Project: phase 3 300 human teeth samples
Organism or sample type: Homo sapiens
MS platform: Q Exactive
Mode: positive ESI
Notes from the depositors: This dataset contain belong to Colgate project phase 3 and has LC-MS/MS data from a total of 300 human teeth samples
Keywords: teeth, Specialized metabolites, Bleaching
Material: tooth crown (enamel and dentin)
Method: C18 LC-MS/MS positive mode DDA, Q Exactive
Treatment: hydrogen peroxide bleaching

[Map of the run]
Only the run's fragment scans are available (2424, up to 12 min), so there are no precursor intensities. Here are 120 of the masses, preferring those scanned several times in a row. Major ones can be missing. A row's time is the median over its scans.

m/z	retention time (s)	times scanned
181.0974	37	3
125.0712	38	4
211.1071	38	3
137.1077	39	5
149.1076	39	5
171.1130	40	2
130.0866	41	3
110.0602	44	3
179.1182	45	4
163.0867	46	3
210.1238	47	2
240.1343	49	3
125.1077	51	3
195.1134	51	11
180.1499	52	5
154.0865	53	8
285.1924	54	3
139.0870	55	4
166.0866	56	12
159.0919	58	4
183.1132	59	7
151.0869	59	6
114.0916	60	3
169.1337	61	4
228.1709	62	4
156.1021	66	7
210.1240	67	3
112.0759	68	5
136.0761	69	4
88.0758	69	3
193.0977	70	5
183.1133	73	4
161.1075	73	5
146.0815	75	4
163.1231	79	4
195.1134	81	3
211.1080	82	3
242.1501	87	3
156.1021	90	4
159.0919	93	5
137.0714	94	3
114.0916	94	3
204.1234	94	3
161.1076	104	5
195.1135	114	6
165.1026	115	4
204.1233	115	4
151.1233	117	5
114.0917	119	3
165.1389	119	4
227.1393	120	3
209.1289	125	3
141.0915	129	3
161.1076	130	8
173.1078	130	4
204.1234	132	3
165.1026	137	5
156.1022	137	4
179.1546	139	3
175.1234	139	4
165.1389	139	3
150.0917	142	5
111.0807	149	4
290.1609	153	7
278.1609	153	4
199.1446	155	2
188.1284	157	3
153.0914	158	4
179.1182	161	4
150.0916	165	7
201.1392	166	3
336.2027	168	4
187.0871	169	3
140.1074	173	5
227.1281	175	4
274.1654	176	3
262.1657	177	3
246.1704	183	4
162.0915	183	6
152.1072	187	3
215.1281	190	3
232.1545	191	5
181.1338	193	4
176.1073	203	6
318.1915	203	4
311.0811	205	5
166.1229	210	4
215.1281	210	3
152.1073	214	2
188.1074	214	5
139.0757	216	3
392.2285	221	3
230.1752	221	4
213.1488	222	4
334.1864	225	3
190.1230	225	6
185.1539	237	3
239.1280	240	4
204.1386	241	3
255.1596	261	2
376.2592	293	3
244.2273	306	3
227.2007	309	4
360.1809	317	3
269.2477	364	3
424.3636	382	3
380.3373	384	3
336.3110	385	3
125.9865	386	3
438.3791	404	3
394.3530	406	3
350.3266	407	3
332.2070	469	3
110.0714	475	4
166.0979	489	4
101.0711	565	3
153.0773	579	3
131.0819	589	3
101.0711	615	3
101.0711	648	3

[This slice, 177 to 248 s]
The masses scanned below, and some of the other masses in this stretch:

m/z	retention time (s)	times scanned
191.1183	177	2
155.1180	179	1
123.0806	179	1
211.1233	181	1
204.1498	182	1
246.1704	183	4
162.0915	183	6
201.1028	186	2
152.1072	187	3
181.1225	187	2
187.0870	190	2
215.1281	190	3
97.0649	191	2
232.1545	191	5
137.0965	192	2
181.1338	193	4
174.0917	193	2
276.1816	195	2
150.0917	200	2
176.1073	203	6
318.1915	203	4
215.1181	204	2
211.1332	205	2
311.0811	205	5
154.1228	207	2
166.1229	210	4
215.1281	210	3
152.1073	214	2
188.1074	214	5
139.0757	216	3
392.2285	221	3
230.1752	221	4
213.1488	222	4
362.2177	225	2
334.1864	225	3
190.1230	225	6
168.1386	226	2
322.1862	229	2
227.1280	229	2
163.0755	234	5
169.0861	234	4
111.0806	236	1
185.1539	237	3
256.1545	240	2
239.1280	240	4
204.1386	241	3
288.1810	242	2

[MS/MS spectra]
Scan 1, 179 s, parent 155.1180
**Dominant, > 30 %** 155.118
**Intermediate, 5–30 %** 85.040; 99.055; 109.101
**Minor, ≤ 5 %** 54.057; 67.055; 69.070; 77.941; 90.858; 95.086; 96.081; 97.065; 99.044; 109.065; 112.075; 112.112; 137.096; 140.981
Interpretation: Mass differences fit HNCO to 112.112, C4H8 to 99.055. C8H15N2O+; most likely C8H14N2O as [M+H]+. No structure assigned.
Candidates for C8H14N2O [M+H]+, with the chance of each:
  4-pentyl-1,3-dihydroimidazol-2-one, CCCCCc1c[nH]c(=O)[nH]1 0.13
  other 0.87

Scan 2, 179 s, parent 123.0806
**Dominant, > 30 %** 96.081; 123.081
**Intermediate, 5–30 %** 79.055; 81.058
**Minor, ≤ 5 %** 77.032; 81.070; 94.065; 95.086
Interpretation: C8H11O+; most likely C8H10O as [M+H]+. No structure assigned.

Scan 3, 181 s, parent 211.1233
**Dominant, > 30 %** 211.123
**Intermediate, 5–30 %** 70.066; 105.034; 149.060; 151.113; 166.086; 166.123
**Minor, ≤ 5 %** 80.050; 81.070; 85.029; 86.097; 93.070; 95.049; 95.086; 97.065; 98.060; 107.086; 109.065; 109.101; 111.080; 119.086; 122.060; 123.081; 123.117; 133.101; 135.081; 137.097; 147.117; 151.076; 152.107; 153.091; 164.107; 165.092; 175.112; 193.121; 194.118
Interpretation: The ion is C14H15N2+. This ion alone may not settle the call.

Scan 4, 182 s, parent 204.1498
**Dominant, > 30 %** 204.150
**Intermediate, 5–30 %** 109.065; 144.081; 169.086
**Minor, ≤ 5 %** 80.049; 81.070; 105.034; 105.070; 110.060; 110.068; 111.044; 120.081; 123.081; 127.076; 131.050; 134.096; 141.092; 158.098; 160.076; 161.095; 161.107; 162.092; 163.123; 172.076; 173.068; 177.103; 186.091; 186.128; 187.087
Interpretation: By mass alone: 163.123 C10H15N2+, 144.081 C10H10N+, 120.081 C8H10N+, 105.070 C8H9+, 81.070 C6H9+. Often a marker: 120.081 (phenylalanine immonium); isomers are possible.

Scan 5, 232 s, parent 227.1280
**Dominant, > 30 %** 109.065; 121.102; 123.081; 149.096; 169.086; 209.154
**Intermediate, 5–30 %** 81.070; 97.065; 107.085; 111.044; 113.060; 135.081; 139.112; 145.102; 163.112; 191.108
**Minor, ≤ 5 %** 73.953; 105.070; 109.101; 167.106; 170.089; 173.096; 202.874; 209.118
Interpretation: C12H19O4+; most likely C12H18O4 as [M+H]+. No structure assigned.

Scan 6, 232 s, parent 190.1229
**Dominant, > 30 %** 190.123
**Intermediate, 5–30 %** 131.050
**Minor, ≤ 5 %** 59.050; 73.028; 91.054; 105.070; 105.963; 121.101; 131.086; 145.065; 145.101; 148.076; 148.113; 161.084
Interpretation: Fragments: 148.076 C9H10NO+, 145.101 C11H13+, 131.050 C9H7O+, 91.054 C7H7+. The ion is C12H16NO+.

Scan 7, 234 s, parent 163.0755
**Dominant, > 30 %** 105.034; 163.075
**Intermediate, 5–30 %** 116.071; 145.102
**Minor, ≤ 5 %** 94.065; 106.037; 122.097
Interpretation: The ion is C10H11O2+. May be an in-source fragment.

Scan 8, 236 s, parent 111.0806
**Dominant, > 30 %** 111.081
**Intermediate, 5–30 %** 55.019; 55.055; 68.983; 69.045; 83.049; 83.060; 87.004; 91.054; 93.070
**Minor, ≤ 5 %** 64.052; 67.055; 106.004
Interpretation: The ion is C7H11O+.

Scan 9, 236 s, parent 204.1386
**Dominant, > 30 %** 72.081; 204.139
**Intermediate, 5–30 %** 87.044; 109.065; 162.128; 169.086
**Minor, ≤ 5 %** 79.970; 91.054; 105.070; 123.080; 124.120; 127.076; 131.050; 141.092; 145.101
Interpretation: The ion is C13H18NO+.

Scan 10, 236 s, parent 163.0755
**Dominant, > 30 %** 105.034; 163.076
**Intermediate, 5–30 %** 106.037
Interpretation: The ion is C10H11O2+. May be an in-source fragment.

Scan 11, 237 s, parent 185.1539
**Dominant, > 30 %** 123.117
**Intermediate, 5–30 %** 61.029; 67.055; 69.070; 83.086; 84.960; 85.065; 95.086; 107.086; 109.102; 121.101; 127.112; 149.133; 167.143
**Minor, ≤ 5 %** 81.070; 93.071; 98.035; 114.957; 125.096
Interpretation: C11H21O2+; most likely C11H20O2 as [M+H]+. No structure assigned.
Candidates for C11H20O2 [M+H]+, with the chance of each:
  undecane-2,9-dione, CCC(=O)CCCCCCC(C)=O 0.10
  CCC(=O)C1(C)CC(O)CC1(C)C 0.04
  other 0.86

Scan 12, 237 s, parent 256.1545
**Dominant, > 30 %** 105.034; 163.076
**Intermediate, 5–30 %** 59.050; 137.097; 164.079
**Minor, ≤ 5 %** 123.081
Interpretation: Fragment formulas: 163.076 C10H11O2+, 105.034 C7H5O+, 59.050 C3H7O+. C13H22NO4+; most likely C13H18O4 as [M+NH4]+. No structure assigned.
Candidates for C13H18O4 [M+NH4]+, with the chance of each:
  1-(2-hydroxypropoxy)propan-2-yl benzoate, CC(O)COCC(C)OC(=O)c1ccccc1 0.13
  1-(1-hydroxypropan-2-yloxy)propan-2-yl benzoate, CC(CO)OCC(C)OC(=O)c1ccccc1 0.10
  2-(2-hydroxypropoxy)propyl benzoate, CC(O)COC(C)COC(=O)c1ccccc1 0.04
  2-(1-hydroxypropan-2-yloxy)propyl benzoate, CC(CO)OC(C)COC(=O)c1ccccc1 0.03
  other 0.70

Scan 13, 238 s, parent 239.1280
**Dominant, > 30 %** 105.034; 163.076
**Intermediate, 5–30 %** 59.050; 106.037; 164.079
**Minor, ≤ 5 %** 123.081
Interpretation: Comes out with scan 12, and the two masses fit one molecule, C13H18O4, as [M+NH4]+ there and [M+H]+ here. That would make the ion C13H19O4+.
Candidates for C13H18O4 [M+H]+, with the chance of each:
  2-[2-(2-methoxyethoxy)ethoxy]-1-phenylethanone, COCCOCCOCC(=O)c1ccccc1 0.14
  1-(2-hydroxypropoxy)propan-2-yl benzoate, CC(O)COCC(C)OC(=O)c1ccccc1 0.09
  other 0.77

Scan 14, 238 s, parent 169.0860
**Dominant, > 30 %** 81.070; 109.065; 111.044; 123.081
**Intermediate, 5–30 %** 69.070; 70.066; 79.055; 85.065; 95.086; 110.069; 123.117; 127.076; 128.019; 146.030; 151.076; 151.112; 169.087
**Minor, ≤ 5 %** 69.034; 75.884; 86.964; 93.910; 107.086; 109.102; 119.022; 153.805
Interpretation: Fragments: 123.081 C8H11O+, 111.044 C6H7O2+, 109.065 C7H9O+, 81.070 C6H9+. The ion is C9H13O3+.

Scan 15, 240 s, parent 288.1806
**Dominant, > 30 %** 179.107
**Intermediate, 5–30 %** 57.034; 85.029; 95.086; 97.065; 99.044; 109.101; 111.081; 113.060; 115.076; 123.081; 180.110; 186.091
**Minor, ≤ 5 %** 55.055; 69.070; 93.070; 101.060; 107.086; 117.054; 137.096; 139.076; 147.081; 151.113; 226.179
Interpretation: C14H26NO5+; most likely C14H22O5 as [M+NH4]+. No structure assigned.

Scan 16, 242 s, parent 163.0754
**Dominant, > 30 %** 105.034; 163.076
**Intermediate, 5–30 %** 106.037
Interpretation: The ion is C10H11O2+. May be an in-source fragment.

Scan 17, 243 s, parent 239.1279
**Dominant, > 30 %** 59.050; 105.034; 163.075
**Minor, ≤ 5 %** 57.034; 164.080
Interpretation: Elutes with scan 12, and the two masses fit one molecule, C13H18O4, as [M+NH4]+ there and [M+H]+ here. That would make the ion C13H19O4+.
Candidates for C13H18O4 [M+H]+, with the chance of each:
  2-[2-(2-methoxyethoxy)ethoxy]-1-phenylethanone, COCCOCCOCC(=O)c1ccccc1 0.14
  1-(2-hydroxypropoxy)propan-2-yl benzoate, CC(O)COCC(C)OC(=O)c1ccccc1 0.09
  other 0.77

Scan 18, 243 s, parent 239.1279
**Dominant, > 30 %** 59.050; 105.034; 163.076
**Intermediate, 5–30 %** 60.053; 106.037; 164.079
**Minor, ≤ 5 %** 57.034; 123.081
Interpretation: Elutes with scan 12, and the two masses fit one molecule, C13H18O4, as [M+NH4]+ there and [M+H]+ here. The ion is then C13H19O4+.
Candidates for C13H18O4 [M+H]+, with the chance of each:
  1-(1-hydroxypropan-2-yloxy)propan-2-yl benzoate, CC(CO)OCC(C)OC(=O)c1ccccc1 0.05
  3-(3-hydroxypropoxy)propyl benzoate, O=C(OCCCOCCCO)c1ccccc1 0.04
  1-(2-hydroxypropoxy)propan-2-yl benzoate, CC(O)COCC(C)OC(=O)c1ccccc1 0.03
  other 0.88

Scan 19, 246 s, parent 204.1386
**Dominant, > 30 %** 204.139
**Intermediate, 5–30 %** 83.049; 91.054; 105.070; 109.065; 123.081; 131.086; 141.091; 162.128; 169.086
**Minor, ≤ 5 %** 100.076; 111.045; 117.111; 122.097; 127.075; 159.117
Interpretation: Fragments: 109.065 C7H9O+, 83.049 C5H7O+. The ion is C13H18NO+.

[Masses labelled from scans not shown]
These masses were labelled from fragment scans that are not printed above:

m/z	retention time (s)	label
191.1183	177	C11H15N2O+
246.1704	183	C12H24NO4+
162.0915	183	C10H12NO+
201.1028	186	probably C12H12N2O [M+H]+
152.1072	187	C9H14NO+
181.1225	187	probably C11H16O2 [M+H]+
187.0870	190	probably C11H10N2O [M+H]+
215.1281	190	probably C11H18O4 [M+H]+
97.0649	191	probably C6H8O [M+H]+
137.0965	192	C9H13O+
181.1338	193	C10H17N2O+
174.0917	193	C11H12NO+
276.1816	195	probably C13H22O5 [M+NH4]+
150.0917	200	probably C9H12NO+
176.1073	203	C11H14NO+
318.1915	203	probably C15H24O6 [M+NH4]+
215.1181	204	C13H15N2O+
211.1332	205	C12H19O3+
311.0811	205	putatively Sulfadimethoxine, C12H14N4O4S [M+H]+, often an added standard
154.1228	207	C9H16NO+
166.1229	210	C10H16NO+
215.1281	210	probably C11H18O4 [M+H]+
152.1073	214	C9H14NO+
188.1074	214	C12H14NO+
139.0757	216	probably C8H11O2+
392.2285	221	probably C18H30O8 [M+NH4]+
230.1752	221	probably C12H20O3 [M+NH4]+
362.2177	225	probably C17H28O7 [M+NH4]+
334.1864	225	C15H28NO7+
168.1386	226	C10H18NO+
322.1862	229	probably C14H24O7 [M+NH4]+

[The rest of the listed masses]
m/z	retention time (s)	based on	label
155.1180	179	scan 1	probably C8H14N2O [M+H]+
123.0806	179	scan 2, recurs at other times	probably C8H10O [M+H]+ (perhaps background, or a peak's tail)
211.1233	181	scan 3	probably C14H15N2+
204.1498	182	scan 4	not assigned
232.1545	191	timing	probably [M+NH4]+ of the molecule that gives 215.1281 (C11H18O4)
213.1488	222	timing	probably [M+H]+ of the molecule that gives 230.1752 (C12H20O3)
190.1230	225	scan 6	C12H16NO+
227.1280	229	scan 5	probably C12H18O4 [M+H]+
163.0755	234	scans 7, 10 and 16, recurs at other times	C10H11O2+ (perhaps background, or a peak's tail)
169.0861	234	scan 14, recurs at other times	C9H13O3+ (perhaps background, or a peak's tail)
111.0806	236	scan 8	C7H11O+
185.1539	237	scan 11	probably C11H20O2 [M+H]+
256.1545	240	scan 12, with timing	probably [M+NH4]+ of the molecule that gives 239.1280 (C13H18O4)
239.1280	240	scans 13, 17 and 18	probably C13H18O4 [M+H]+
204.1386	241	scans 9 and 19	C13H18NO+
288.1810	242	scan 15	probably C14H22O5 [M+NH4]+

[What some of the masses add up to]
- At 190 s, 2 masses probably come from one molecule, C11H18O4: 215.1281 [M+H]+ and 232.1545 [M+NH4]+.
- At 221 s, 2 masses probably come from one molecule, C12H20O3: 230.1752 [M+NH4]+ and 213.1488 [M+H]+.
- At 240 s, 2 masses probably come from one molecule, C13H18O4: 239.1280 [M+H]+ and 256.1545 [M+NH4]+.